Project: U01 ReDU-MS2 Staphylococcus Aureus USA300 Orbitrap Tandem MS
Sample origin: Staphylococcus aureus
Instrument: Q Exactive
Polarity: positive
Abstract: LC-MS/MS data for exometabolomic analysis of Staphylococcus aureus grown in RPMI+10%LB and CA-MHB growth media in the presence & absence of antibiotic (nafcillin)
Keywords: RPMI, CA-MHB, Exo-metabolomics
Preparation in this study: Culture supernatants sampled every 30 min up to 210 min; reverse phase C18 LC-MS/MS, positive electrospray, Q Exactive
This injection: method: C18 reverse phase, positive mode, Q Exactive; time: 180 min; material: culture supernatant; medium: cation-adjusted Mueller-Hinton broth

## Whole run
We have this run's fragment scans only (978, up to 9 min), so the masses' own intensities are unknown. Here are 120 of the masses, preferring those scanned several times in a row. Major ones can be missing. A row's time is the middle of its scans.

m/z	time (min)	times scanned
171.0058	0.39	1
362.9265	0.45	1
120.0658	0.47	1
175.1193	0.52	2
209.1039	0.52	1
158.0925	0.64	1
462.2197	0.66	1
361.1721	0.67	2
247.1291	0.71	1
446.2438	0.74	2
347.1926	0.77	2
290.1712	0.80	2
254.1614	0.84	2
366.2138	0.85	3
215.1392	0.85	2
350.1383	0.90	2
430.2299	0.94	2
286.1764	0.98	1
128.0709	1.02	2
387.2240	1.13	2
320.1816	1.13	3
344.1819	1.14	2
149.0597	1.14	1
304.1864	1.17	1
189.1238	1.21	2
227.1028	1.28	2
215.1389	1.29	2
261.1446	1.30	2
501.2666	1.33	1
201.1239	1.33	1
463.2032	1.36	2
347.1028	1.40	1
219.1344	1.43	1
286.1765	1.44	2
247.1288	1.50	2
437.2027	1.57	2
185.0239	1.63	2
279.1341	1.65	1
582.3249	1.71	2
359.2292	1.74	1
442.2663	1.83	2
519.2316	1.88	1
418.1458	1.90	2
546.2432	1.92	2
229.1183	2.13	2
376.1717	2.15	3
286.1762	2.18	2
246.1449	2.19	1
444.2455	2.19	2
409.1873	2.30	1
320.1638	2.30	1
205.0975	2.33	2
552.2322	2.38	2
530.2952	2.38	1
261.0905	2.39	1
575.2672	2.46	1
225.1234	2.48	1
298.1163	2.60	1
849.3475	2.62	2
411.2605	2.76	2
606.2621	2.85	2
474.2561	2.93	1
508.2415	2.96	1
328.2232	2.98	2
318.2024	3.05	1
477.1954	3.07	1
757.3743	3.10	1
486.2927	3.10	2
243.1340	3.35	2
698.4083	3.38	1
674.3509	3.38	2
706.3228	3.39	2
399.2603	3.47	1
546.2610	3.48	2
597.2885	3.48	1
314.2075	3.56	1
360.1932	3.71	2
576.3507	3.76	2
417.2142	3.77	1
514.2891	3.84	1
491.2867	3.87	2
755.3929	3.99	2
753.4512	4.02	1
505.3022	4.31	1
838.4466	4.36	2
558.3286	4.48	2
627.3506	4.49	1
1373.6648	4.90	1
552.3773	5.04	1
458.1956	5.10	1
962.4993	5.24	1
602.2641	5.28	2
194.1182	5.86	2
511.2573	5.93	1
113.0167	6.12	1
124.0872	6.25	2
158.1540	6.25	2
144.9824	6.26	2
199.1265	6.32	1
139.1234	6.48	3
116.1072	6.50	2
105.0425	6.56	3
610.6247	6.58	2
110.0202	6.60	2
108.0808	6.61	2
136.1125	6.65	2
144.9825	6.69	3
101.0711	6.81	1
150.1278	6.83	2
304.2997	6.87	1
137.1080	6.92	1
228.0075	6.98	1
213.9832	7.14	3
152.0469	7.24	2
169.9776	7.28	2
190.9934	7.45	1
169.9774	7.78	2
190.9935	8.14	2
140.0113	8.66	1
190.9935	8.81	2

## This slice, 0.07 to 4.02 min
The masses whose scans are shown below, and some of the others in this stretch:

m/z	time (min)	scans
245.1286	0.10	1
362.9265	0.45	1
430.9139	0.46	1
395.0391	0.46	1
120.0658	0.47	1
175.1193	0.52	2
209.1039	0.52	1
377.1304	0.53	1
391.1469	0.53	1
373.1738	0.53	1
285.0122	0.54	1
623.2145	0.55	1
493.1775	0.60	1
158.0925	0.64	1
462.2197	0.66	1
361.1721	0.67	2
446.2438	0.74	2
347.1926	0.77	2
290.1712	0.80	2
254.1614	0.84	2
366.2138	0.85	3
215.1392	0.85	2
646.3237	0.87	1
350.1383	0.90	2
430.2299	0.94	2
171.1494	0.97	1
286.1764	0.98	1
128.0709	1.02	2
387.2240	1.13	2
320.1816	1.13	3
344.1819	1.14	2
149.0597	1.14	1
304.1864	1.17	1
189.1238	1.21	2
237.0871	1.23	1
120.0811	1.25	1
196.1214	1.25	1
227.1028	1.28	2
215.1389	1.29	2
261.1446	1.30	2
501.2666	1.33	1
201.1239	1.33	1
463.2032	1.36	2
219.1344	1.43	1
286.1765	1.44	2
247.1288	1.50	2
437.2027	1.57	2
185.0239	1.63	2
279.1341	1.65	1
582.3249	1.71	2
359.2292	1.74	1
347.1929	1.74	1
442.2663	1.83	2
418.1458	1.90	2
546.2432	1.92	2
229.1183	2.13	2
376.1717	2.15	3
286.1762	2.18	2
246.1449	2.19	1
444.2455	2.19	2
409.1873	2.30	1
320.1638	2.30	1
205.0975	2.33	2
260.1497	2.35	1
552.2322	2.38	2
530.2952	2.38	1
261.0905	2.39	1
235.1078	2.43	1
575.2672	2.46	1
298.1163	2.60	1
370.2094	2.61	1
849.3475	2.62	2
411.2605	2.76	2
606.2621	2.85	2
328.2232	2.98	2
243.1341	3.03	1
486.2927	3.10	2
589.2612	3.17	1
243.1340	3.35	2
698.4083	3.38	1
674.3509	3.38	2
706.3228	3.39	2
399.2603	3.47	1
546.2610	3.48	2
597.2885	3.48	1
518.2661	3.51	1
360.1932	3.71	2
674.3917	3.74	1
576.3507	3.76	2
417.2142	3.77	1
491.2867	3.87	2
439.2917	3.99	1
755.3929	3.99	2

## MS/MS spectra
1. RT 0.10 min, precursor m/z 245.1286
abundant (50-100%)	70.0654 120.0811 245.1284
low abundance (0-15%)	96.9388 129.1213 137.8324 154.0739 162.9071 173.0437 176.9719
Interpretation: Tentatively cyclo(L-Phe-D-Pro), O=C1NC(Cc2ccccc2)C(=O)N2CCCC12 or a related isomer (C14H16N2O2, [M+H]+). Likely class: Carboxylic acids and derivatives.
Annotated peaks:
245.1284 = C14H17N2O2+ (precursor)
154.0739 = C7H10N2O2+•
120.0811 = C8H10N+
70.0654 = C4H8N+
Ranked candidates for C14H16N2O2 [M+H]+:
cyclo(L-Phe-D-Pro), O=C1NC(Cc2ccccc2)C(=O)N2CCCC12, p=43%
something else, p=57%

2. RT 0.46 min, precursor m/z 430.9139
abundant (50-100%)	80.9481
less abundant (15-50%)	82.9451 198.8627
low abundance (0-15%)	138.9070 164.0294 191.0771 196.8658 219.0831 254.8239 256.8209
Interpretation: Reads as salt cluster ion.

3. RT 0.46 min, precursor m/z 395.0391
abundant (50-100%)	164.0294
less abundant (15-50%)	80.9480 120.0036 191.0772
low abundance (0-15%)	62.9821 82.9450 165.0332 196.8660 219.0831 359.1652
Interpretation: Candidate ion formulas, none certain: C18H17Cl2N2O2S+, score 0.15; C16H16ClN4O2S2+, score 0.11. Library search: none.

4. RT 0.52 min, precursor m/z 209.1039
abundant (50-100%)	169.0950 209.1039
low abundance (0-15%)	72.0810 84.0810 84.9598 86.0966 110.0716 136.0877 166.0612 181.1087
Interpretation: Best ion formula, uncertain: C9H13N4O2+. This spectrum alone may not be enough to confirm it.

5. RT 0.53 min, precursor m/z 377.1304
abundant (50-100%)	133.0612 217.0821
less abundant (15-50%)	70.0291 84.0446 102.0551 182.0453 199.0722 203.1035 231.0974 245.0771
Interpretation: Tentatively Asp-Glu-Asn, NC(=O)CC(NC(=O)C(CCC(=O)O)NC(=O)C(N)CC(=O)O)C(=O)O or a related isomer (C13H20N4O9, [M+H]+).
Annotated peaks:
245.0771 = C9H13N2O6+
231.0974 = C9H15N2O5+
217.0821 = C8H13N2O5+
203.1035 = C8H15N2O4+
199.0722 = C8H11N2O4+
182.0453 = C8H8NO4+
133.0612 = C4H9N2O3+
102.0551 = C4H8NO2+
84.0446 = C4H6NO+
70.0291 = C3H4NO+

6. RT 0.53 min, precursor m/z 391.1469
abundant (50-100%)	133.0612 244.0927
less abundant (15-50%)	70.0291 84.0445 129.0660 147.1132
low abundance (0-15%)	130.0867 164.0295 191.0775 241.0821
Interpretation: Tentatively Asp-Gln-Glu, NC(=O)CCC(NC(=O)C(N)CC(=O)O)C(=O)NC(CCC(=O)O)C(=O)O or a related isomer (C14H22N4O9, [M+H]+).
Annotated peaks:
244.0927 = C9H14N3O5+
241.0821 = C10H13N2O5+
191.0775 = C5H11N4O4+
164.0295 = C3H6N3O5+
147.1132 = C6H15N2O2+
133.0612 = C4H9N2O3+
130.0867 = C6H12NO2+
129.0660 = C5H9N2O2+
84.0445 = C4H6NO+
70.0291 = C3H4NO+

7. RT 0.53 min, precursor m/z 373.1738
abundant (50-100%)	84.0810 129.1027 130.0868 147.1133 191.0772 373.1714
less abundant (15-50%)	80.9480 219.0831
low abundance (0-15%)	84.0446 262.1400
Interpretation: Ion C15H25N4O7+, likely [M+H]+ of C15H24N4O7; structure open. This scan alone may not settle the call.
Annotated peaks:
373.1714 = C15H25N4O7+ (precursor)
262.1400 = C10H20N3O5+
191.0772 = C5H11N4O4+
147.1133 = C6H15N2O2+
130.0868 = C6H12NO2+
129.1027 = C6H13N2O+
84.0810 = C5H10N+
84.0446 = C4H6NO+
Ranked candidates for C15H24N4O7 [M+H]+:
Gln-Pro-Glu, NC(=O)CCC(N)C(=O)N1CCCC1C(=O)NC(CCC(=O)O)C(=O)O, p=23%
something else, p=77%

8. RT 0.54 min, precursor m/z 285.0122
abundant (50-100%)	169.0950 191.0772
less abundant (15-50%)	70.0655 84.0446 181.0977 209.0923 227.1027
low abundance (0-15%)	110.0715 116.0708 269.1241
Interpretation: By mass alone: 84.0446 C4H6NO+, 70.0655 C4H8N+. No confident formula. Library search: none.

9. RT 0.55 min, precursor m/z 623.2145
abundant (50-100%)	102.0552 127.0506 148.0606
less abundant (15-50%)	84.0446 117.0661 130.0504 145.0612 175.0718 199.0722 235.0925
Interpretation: By mass alone: 145.0612 C5H9N2O3+, 130.0504 C5H8NO3+, 127.0506 C5H7N2O2+, 117.0661 C4H9N2O2+, 102.0552 C4H8NO2+, 84.0446 C4H6NO+. No confident formula. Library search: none.

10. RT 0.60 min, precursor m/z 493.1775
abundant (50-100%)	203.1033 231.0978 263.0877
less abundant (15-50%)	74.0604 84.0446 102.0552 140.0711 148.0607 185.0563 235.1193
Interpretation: Ion C18H29N4O12+, likely [M+H]+ of C18H28N4O12; structure open. This scan alone may not settle the call.
Annotated peaks:
263.0877 = C9H15N2O7+
235.1193 = C11H15N4O2+
231.0978 = C9H15N2O5+
203.1033 = C8H15N2O4+
185.0563 = C7H9N2O4+
148.0607 = C5H10NO4+
140.0711 = C7H10NO2+
102.0552 = C4H8NO2+
84.0446 = C4H6NO+
74.0604 = C3H8NO+
Ranked candidates for C18H28N4O12 [M+H]+:
CC(O)C(N)C(=O)NC(CCC(=O)O)C(=O)NC(CC(=O)O)C(=O)NC(CCC(=O)O)C(=O)O (in silico), p=13%
something else, p=87%

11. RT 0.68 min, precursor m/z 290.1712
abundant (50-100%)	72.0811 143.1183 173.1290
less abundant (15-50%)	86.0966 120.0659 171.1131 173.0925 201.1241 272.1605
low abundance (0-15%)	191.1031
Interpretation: Tentatively Val-Ala-Thr, CC(NC(=O)C(N)C(C)C)C(=O)NC(C(=O)O)C(C)O or a related isomer (C12H23N3O5, [M+H]+).
Annotated peaks:
272.1605 = C12H22N3O4+ (H2O lost)
201.1241 = C9H17N2O3+ (C3H7NO2 lost)
191.1031 = C7H15N2O4+ (C5H9NO lost)
173.1290 = C8H17N2O2+
173.0925 = C7H13N2O3+
171.1131 = C8H15N2O2+
143.1183 = C7H15N2O+
120.0659 = C4H10NO3+
86.0966 = C5H12N+
72.0811 = C4H10N+
Ranked candidates for C12H23N3O5 [M+H]+:
Val-Ala-Thr, CC(NC(=O)C(N)C(C)C)C(=O)NC(C(=O)O)C(C)O, p=35%
something else, p=65%

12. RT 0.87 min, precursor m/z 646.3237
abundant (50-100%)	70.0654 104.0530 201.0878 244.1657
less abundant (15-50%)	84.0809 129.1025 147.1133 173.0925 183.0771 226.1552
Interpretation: Tentatively CSCCC(NC(=O)C(C)NC(=O)C(N)CCC(=O)O)C(=O)NC(C)C(=O)N1CCCC1C(=O)NC(CCCCN)C(=O)O or a related isomer (C27H47N7O9S, [M+H]+). Likely class: Polypeptides.
Annotated peaks:
244.1657 = C11H22N3O3+
226.1552 = C11H20N3O2+
183.0771 = C8H11N2O3+
173.0925 = C7H13N2O3+
147.1133 = C6H15N2O2+
129.1025 = C6H13N2O+
104.0530 = C4H10NS+
84.0809 = C5H10N+
70.0654 = C4H8N+

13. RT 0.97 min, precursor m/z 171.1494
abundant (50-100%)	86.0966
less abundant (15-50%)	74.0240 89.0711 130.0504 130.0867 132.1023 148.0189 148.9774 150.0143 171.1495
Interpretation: Best ion formula, uncertain: C9H19N2O+. This spectrum alone may not be enough to confirm it. Some main peaks are unassigned, so the spectrum may be mixed.

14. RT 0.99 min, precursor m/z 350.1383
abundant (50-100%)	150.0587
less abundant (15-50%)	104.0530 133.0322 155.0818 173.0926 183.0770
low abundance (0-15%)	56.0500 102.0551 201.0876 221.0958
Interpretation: Tentatively Glu-Ala-Met, CSCCC(NC(=O)C(C)NC(=O)C(N)CCC(=O)O)C(=O)O or a related isomer (C13H23N3O6S, [M+H]+).
Annotated peaks:
221.0958 = C8H17N2O3S+
201.0876 = C8H13N2O4+
183.0770 = C8H11N2O3+
173.0926 = C7H13N2O3+
155.0818 = C7H11N2O2+
150.0587 = C5H12NO2S+
133.0322 = C5H9O2S+
104.0530 = C4H10NS+
102.0551 = C4H8NO2+
56.0500 = C3H6N+

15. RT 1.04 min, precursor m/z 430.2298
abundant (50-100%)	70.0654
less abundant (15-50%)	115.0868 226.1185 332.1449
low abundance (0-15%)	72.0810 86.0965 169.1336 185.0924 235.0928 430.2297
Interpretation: Ion C18H32N5O7+, likely [M+H]+ of C18H31N5O7; structure open.
Annotated peaks:
430.2297 = C18H32N5O7+ (precursor)
332.1449 = C13H22N3O7+ (C5H10N2 lost)
235.0928 = C8H15N2O6+
226.1185 = C10H16N3O3+
185.0924 = C8H13N2O3+
169.1336 = C9H17N2O+
115.0868 = C5H11N2O+
86.0965 = C5H12N+
72.0810 = C4H10N+
70.0654 = C4H8N+

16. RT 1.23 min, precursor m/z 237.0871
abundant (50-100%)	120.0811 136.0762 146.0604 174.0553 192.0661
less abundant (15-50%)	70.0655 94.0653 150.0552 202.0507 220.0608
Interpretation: Likely Formylkynurenine, NC(CC(=O)c1ccccc1NC=O)C(=O)O (C11H12N2O4, [M+H]+).
Annotated peaks:
220.0608 = C11H10NO4+ (NH3 lost)
202.0507 = C11H8NO3+ (H2O + NH3 lost)
192.0661 = C10H10NO3+ (CH3NO lost)
174.0553 = C10H8NO2+ (CH5NO2 lost)
150.0552 = C8H8NO2+ (piece *C(=O)c1ccccc1NC=O)
146.0604 = C9H8NO+ (C2H5NO3 lost)
136.0762 = C8H10NO+
120.0811 = C8H10N+
94.0653 = C6H8N+
70.0655 = C4H8N+
Ranked candidates for C11H12N2O4 [M+H]+:
Formylkynurenine, NC(CC(=O)c1ccccc1NC=O)C(=O)O, p=89%
something else, p=11%

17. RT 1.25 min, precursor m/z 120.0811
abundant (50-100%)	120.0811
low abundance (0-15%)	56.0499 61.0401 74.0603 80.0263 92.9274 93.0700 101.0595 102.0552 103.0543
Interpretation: Best ion formula, uncertain: C8H10N+. This scan alone may not settle the call.
Annotated peaks:
120.0811 = C8H10N+ (precursor)
103.0543 = C8H7+ (NH3 lost)
93.0700 = C7H9+ (HCN lost)
56.0499 = C3H6N+ (C5H4 lost)

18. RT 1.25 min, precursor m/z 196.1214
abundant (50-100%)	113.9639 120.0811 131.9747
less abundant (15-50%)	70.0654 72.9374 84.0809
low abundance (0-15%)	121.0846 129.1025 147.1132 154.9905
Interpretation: By mass alone: 129.1025 C6H13N2O+, 120.0811 C8H10N+. No confident formula. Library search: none.

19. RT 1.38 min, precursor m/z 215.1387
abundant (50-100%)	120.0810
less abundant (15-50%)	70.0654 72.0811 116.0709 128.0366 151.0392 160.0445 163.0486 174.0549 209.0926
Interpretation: Best ion formula, uncertain: C10H19N2O3+.
Annotated peaks:
120.0810 = C8H10N+
116.0709 = C5H10NO2+ (C5H9NO lost)
72.0811 = C4H10N+
70.0654 = C4H8N+

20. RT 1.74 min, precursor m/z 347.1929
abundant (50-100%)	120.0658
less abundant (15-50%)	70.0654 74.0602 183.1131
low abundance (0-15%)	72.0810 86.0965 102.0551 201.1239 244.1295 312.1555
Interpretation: Ion C14H27N4O6+, likely [M+NH4]+ of C14H23N3O6; structure open.
Annotated peaks:
312.1555 = C14H22N3O5+ (H2O + NH3 lost)
244.1295 = C10H18N3O4+
201.1239 = C9H17N2O3+
183.1131 = C9H15N2O2+
120.0658 = C4H10NO3+
102.0551 = C4H8NO2+
86.0965 = C5H12N+
74.0602 = C3H8NO+
72.0810 = C4H10N+
70.0654 = C4H8N+

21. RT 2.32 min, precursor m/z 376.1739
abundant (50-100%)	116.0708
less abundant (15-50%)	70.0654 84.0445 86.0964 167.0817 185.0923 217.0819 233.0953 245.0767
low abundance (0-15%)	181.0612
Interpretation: Ion C15H26N3O8+, likely [M+H]+ of C15H25N3O8; structure open. This scan alone may not settle the call.
Annotated peaks:
245.0767 = C9H13N2O6+
217.0819 = C8H13N2O5+
185.0923 = C8H13N2O3+
181.0612 = C8H9N2O3+
167.0817 = C8H11N2O2+
116.0708 = C5H10NO2+
86.0964 = C5H12N+
84.0445 = C4H6NO+
70.0654 = C4H8N+
Ranked candidates for C15H25N3O8 [M+H]+:
Glu-Asp-Ile, CCC(C)C(NC(=O)C(CC(=O)O)NC(=O)C(N)CCC(=O)O)C(=O)O, p=17%
Glu-Asp-Leu, CC(C)CC(NC(=O)C(CC(=O)O)NC(=O)C(N)CCC(=O)O)C(=O)O, p=5%
something else, p=78%

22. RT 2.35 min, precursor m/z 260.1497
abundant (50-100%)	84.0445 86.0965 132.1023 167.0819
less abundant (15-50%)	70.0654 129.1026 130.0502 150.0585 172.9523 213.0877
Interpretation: Best ion formula, uncertain: C12H22NO5+.
Annotated peaks:
132.1023 = C6H14NO2+
130.0502 = C5H8NO3+
86.0965 = C5H12N+
84.0445 = C4H6NO+
70.0654 = C4H8N+

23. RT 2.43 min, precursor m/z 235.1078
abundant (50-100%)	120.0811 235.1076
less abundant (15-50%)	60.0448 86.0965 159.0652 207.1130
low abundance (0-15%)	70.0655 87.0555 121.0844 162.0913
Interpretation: Tentatively CYCLO(-PHE-SER), O=C1NC(Cc2ccccc2)C(=O)NC1CO or a related isomer (C12H14N2O3, [M+H]+).
Annotated peaks:
235.1076 = C12H15N2O3+ (precursor)
207.1130 = C11H15N2O2+ (CO lost)
162.0913 = C10H12NO+ (C2H3NO2 lost)
120.0811 = C8H10N+
87.0555 = C3H7N2O+
70.0655 = C4H8N+
60.0448 = C2H6NO+

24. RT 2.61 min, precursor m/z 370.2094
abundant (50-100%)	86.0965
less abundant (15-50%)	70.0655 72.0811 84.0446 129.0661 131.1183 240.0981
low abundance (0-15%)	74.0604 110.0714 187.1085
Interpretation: By mass alone: 131.1183 C6H15N2O+, 129.0661 C5H9N2O2+, 110.0714 C5H8N3+, 86.0965 C5H12N+, 84.0446 C4H6NO+, 74.0604 C3H8NO+, 72.0811 C4H10N+, 70.0655 C4H8N+. Candidate ion formulas, none certain: C16H28N5O5+, score 0.12. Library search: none.

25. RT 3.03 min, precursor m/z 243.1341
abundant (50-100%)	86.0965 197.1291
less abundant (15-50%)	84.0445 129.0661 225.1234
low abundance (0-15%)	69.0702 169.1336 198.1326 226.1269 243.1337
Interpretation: Ion C11H19N2O4+, likely [M+H]+ of C11H18N2O4; structure open.
Annotated peaks:
243.1337 = C11H19N2O4+ (precursor)
225.1234 = C11H17N2O3+ (H2O lost)
197.1291 = C10H17N2O2+ (CH2O2 lost)
129.0661 = C5H9N2O2+
86.0965 = C5H12N+
84.0445 = C4H6NO+
69.0702 = C5H9+
Ranked candidates for C11H18N2O4 [M+H]+:
3-(5-butan-2-yl-3,6-dioxopiperazin-2-yl)propanoic acid, CCC(C)C1NC(=O)C(CCC(=O)O)NC1=O, p=7%
PyroglutamylIsoleucine, CCC(C)C(NC(=O)C1CCC(=O)N1)C(=O)O, p=6%
Pyroglutamylleucine, CC(C)CC(NC(=O)C1CCC(=O)N1)C(=O)O, p=5%
something else, p=82%

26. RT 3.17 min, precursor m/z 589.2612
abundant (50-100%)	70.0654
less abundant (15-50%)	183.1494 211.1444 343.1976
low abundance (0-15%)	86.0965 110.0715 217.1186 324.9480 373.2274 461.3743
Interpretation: By mass alone: 110.0715 C5H8N3+, 86.0965 C5H12N+, 70.0654 C4H8N+. No confident formula. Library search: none.

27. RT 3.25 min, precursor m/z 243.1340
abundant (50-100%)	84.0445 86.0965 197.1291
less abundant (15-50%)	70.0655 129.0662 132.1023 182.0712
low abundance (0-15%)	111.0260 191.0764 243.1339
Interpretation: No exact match. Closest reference: Pyroglutamylvaline, CC(C)C(NC(=O)C1CCC(=O)N1)C(=O)O ([M+H]+ 229.1183), shifted by +14.0157 (+CH2). That gives C11H18N2O4 ([M+H]+). The scaffold is a hypothesis.
Annotated peaks:
243.1339 = C11H19N2O4+ (precursor)
197.1291 = C10H17N2O2+ (CH2O2 lost)
132.1023 = C6H14NO2+
129.0662 = C5H9N2O2+
86.0965 = C5H12N+
84.0445 = C4H6NO+
70.0655 = C4H8N+

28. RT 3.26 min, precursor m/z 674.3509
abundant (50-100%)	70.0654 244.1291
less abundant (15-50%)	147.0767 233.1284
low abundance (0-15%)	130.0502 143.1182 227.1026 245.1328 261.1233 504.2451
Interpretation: Tentatively CC(N)C(=O)NC(C(=O)N1CCCC1C(=O)NC(Cc1ccc(O)cc1)C(=O)N1CCCC1C(=O)NC(CCC(N)=O)C(=O)O)C(C)C or a related isomer (C32H47N7O9, [M+H]+).
Annotated peaks:
504.2451 = C24H34N5O7+
261.1233 = C14H17N2O3+
244.1291 = C10H18N3O4+
233.1284 = C13H17N2O2+
227.1026 = C10H15N2O4+
147.0767 = C5H11N2O3+
143.1182 = C7H15N2O+
130.0502 = C5H8NO3+
70.0654 = C4H8N+

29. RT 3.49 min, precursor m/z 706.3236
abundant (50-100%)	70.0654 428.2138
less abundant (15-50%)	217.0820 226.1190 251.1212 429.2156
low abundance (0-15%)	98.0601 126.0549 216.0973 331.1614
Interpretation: Ion C32H48N7O9S+, likely [M+H]+ of C32H47N7O9S; structure open. Likely class: Polypeptides.
Annotated peaks:
331.1614 = C13H23N4O6+
251.1212 = C13H19N2OS+
226.1190 = C10H16N3O3+
217.0820 = C8H13N2O5+
126.0549 = C6H8NO2+
98.0601 = C5H8NO+
70.0654 = C4H8N+
Ranked candidates for C32H47N7O9S [M+H]+:
CSCCC(NC(=O)C(N)Cc1ccccc1)C(=O)N1CCCC1C(=O)N1CCCC1C(=O)NC(CCC(N)=O)C(=O)NC(CO)C(=O)O (in silico), p=8%
CSCCC(N)C(=O)NC(Cc1ccccc1)C(=O)N1CCCC1C(=O)N1CCCC1C(=O)NC(CCC(N)=O)C(=O)NC(CO)C(=O)O (in silico), p=4%
something else, p=88%

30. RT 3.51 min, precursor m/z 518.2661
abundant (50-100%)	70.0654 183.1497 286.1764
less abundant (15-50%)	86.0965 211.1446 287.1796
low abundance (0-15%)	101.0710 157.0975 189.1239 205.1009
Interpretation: Ion C22H40N5O7S+, likely [M+H]+ of C22H39N5O7S; structure open.
Annotated peaks:
286.1764 = C13H24N3O4+
211.1446 = C11H19N2O2+
189.1239 = C8H17N2O3+
183.1497 = C10H19N2O+
157.0975 = C7H13N2O2+
101.0710 = C4H9N2O+
86.0965 = C5H12N+
70.0654 = C4H8N+

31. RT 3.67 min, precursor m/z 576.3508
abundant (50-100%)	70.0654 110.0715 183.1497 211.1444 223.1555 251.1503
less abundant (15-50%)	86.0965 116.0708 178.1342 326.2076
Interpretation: Ion C28H46N7O6+, likely [M+H]+ of C28H45N7O6; structure open.
Annotated peaks:
326.2076 = C16H28N3O4+
211.1444 = C11H19N2O2+
183.1497 = C10H19N2O+
178.1342 = C10H16N3+
116.0708 = C5H10NO2+
110.0715 = C5H8N3+
86.0965 = C5H12N+
70.0654 = C4H8N+

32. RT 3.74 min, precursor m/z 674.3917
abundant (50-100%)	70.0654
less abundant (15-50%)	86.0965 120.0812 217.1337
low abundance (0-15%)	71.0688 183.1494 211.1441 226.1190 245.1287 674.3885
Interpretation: Ion C33H52N7O8+, likely [M+H]+ of C33H51N7O8; structure open. This scan alone may not settle the call.
Annotated peaks:
674.3885 = C33H52N7O8+ (precursor)
226.1190 = C10H16N3O3+
217.1337 = C13H17N2O+
211.1441 = C11H19N2O2+
183.1494 = C10H19N2O+
120.0812 = C8H10N+
86.0965 = C5H12N+
70.0654 = C4H8N+

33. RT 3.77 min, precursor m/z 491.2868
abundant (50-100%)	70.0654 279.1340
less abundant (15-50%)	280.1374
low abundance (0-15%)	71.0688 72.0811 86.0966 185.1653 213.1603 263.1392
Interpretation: Ion C25H39N4O6+, likely [M+H]+ of C25H38N4O6; structure open.
Annotated peaks:
279.1340 = C14H19N2O4+
263.1392 = C14H19N2O3+
185.1653 = C10H21N2O+
86.0966 = C5H12N+
72.0811 = C4H10N+
70.0654 = C4H8N+
Ranked candidates for C25H38N4O6 [M+H]+:
CCC(C)C(N)C(=O)NC(C(=O)N1CCCC1C(=O)NC(Cc1ccc(O)cc1)C(=O)O)C(C)C (in silico), p=8%
CCC(C)C(NC(=O)C(N)C(C)C)C(=O)N1CCCC1C(=O)NC(Cc1ccc(O)cc1)C(=O)O (in silico), p=3%
something else, p=89%

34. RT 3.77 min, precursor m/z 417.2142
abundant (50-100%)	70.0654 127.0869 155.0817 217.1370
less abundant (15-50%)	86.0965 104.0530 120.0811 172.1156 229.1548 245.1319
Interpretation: Ion C21H29N4O5+, likely [M+H]+ of C21H28N4O5; structure open.
Annotated peaks:
245.1319 = C19H17+
229.1548 = C11H21N2O3+
155.0817 = C7H11N2O2+
127.0869 = C6H11N2O+
120.0811 = C8H10N+
86.0965 = C5H12N+
70.0654 = C4H8N+
Ranked candidates for C21H28N4O5 [M+H]+:
NCC(=O)N1CCCC1C(=O)NC(Cc1ccccc1)C(=O)N1CCCC1C(=O)O (in silico), p=19%
something else, p=81%

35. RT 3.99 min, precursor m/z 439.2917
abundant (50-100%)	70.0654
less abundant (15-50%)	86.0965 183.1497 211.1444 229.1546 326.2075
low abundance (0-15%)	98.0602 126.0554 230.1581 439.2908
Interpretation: Ion C22H39N4O5+, likely [M+H]+ of C22H38N4O5; structure open. Likely class: Polypeptides.
Annotated peaks:
439.2908 = C22H39N4O5+ (precursor)
326.2075 = C16H28N3O4+
229.1546 = C11H21N2O3+
211.1444 = C11H19N2O2+
183.1497 = C10H19N2O+
126.0554 = C6H8NO2+
98.0602 = C5H8NO+
86.0965 = C5H12N+
70.0654 = C4H8N+
Ranked candidates for C22H38N4O5 [M+H]+:
CC(C)CC(N)C(=O)N1CCCC1C(=O)N1CCCC1C(=O)NC(CC(C)C)C(=O)O, p=4%
CCC(C)C(NC(=O)C1CCCN1C(=O)C1CCCN1C(=O)C(N)CC(C)C)C(=O)O (in silico), p=4%
CCC(C)C(N)C(=O)N1CCCC1C(=O)N1CCCC1C(=O)NC(C(=O)O)C(C)CC (in silico), p=3%
CCC(C)C(N)C(=O)N1CCCC1C(=O)N1CCCC1C(=O)NC(CC(C)C)C(=O)O (in silico), p=3%
something else, p=86%

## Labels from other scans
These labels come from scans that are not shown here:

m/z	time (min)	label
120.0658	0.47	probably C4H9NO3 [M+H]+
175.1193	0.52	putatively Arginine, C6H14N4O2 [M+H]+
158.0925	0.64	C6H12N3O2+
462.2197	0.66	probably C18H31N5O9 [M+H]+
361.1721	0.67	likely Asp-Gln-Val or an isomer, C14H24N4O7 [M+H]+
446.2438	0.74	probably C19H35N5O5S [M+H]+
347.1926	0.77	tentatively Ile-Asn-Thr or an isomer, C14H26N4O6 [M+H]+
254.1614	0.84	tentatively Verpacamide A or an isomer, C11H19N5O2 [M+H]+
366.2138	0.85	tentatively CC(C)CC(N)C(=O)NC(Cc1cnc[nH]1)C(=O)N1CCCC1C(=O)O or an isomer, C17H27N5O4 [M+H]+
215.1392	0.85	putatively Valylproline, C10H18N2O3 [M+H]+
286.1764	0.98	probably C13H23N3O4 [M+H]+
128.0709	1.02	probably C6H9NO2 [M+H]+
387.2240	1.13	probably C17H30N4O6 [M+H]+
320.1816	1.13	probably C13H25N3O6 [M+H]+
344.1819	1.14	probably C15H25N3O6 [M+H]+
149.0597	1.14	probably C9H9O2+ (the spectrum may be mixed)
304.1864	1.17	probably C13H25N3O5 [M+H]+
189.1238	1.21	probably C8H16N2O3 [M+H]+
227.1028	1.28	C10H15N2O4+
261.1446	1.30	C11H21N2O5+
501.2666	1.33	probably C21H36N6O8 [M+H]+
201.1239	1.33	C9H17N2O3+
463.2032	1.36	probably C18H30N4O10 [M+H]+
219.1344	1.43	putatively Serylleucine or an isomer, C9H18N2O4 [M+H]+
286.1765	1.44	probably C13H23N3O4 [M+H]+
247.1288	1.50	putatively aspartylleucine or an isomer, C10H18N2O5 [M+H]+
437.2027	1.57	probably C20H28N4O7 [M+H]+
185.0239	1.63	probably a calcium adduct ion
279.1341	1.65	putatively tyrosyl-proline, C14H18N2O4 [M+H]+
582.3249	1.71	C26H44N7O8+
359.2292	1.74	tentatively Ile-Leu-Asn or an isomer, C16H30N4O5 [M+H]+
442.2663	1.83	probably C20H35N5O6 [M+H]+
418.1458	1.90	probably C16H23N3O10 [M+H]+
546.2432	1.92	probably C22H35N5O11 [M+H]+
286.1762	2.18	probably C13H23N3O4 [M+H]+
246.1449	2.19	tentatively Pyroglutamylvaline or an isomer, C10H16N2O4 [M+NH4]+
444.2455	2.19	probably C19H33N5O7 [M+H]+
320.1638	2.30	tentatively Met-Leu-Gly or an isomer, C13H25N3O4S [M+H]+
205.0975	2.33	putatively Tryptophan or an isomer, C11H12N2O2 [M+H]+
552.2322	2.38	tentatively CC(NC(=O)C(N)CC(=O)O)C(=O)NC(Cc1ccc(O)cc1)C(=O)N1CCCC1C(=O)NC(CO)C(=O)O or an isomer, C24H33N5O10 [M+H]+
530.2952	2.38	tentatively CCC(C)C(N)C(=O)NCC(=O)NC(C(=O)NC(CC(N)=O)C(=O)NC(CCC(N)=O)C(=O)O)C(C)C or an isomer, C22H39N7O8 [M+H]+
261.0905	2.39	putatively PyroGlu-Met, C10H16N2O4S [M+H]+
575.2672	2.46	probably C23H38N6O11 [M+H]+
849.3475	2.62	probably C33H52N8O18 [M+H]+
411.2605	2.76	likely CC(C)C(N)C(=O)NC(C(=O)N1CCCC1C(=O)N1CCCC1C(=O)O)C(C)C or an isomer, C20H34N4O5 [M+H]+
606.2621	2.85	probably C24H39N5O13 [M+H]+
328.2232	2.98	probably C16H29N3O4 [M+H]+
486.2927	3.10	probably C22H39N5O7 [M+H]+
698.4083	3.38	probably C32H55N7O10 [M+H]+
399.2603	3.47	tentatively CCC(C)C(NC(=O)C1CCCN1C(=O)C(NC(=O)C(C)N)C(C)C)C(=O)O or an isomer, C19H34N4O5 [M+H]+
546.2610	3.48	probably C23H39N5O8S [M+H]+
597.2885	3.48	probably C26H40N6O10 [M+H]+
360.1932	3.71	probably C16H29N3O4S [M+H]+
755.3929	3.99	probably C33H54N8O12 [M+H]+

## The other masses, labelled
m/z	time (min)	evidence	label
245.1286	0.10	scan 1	tentatively cyclo(L-Phe-D-Pro) or an isomer, C14H16N2O2 [M+H]+
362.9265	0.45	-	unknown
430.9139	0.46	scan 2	probably a salt cluster ion
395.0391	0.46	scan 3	unknown
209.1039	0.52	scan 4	tentatively C9H13N4O2+
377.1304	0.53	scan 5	tentatively Asp-Glu-Asn or an isomer, C13H20N4O9 [M+H]+
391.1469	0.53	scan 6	tentatively Asp-Gln-Glu or an isomer, C14H22N4O9 [M+H]+
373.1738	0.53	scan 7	probably C15H24N4O7 [M+H]+
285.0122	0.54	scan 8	unknown
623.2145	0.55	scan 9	unknown
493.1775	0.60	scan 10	probably C18H28N4O12 [M+H]+
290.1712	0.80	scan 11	tentatively Val-Ala-Thr or an isomer, C12H23N3O5 [M+H]+
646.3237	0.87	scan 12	tentatively CSCCC(NC(=O)C(C)NC(=O)C(N)CCC(=O)O)C(=O)NC(C)C(=O)N1CCCC1C(=O)NC(CCCCN)C(=O)O or an isomer, C27H47N7O9S [M+H]+
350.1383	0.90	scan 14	tentatively Glu-Ala-Met or an isomer, C13H23N3O6S [M+H]+
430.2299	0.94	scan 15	probably C18H31N5O7 [M+H]+
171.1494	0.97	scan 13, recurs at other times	tentatively C9H19N2O+ (the spectrum may be mixed) (perhaps background, or a peak's tail)
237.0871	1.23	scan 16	likely Formylkynurenine, C11H12N2O4 [M+H]+
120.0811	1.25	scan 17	tentatively C8H10N+
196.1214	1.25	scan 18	unknown
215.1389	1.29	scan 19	tentatively C10H19N2O3+
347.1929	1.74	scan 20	probably C14H23N3O6 [M+NH4]+
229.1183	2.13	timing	probably [M+H]+ of the molecule that gives 246.1449 (tentatively Pyroglutamylvaline or an isomer)
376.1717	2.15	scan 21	probably C15H25N3O8 [M+H]+
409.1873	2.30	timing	probably [2M+H]+ of the molecule that gives 205.0975 (putatively Tryptophan or an isomer)
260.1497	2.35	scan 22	tentatively C12H22NO5+
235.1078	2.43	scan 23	tentatively CYCLO(-PHE-SER) or an isomer, C12H14N2O3 [M+H]+
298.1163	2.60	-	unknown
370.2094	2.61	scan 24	unknown
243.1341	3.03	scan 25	probably C11H18N2O4 [M+H]+
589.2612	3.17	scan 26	unknown
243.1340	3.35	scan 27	probably C11H18N2O4 [M+H]+
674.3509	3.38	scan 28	tentatively CC(N)C(=O)NC(C(=O)N1CCCC1C(=O)NC(Cc1ccc(O)cc1)C(=O)N1CCCC1C(=O)NC(CCC(N)=O)C(=O)O)C(C)C or an isomer, C32H47N7O9 [M+H]+
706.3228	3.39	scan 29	probably C32H47N7O9S [M+H]+
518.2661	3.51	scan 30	probably C22H39N5O7S [M+H]+
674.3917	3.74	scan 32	probably C33H51N7O8 [M+H]+
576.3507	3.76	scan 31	probably C28H45N7O6 [M+H]+
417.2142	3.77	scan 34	probably C21H28N4O5 [M+H]+
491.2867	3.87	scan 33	probably C25H38N4O6 [M+H]+
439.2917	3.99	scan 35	probably C22H38N4O5 [M+H]+

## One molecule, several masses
- At 2.19 min, 2 masses probably come from one molecule, tentatively Pyroglutamylvaline or an isomer (C10H16N2O4): 246.1449 [M+NH4]+ and 229.1183 [M+H]+.
- At 2.33 min, 2 masses probably come from one molecule, putatively Tryptophan or an isomer (C11H12N2O2): 205.0975 [M+H]+ and 409.1873 [2M+H]+.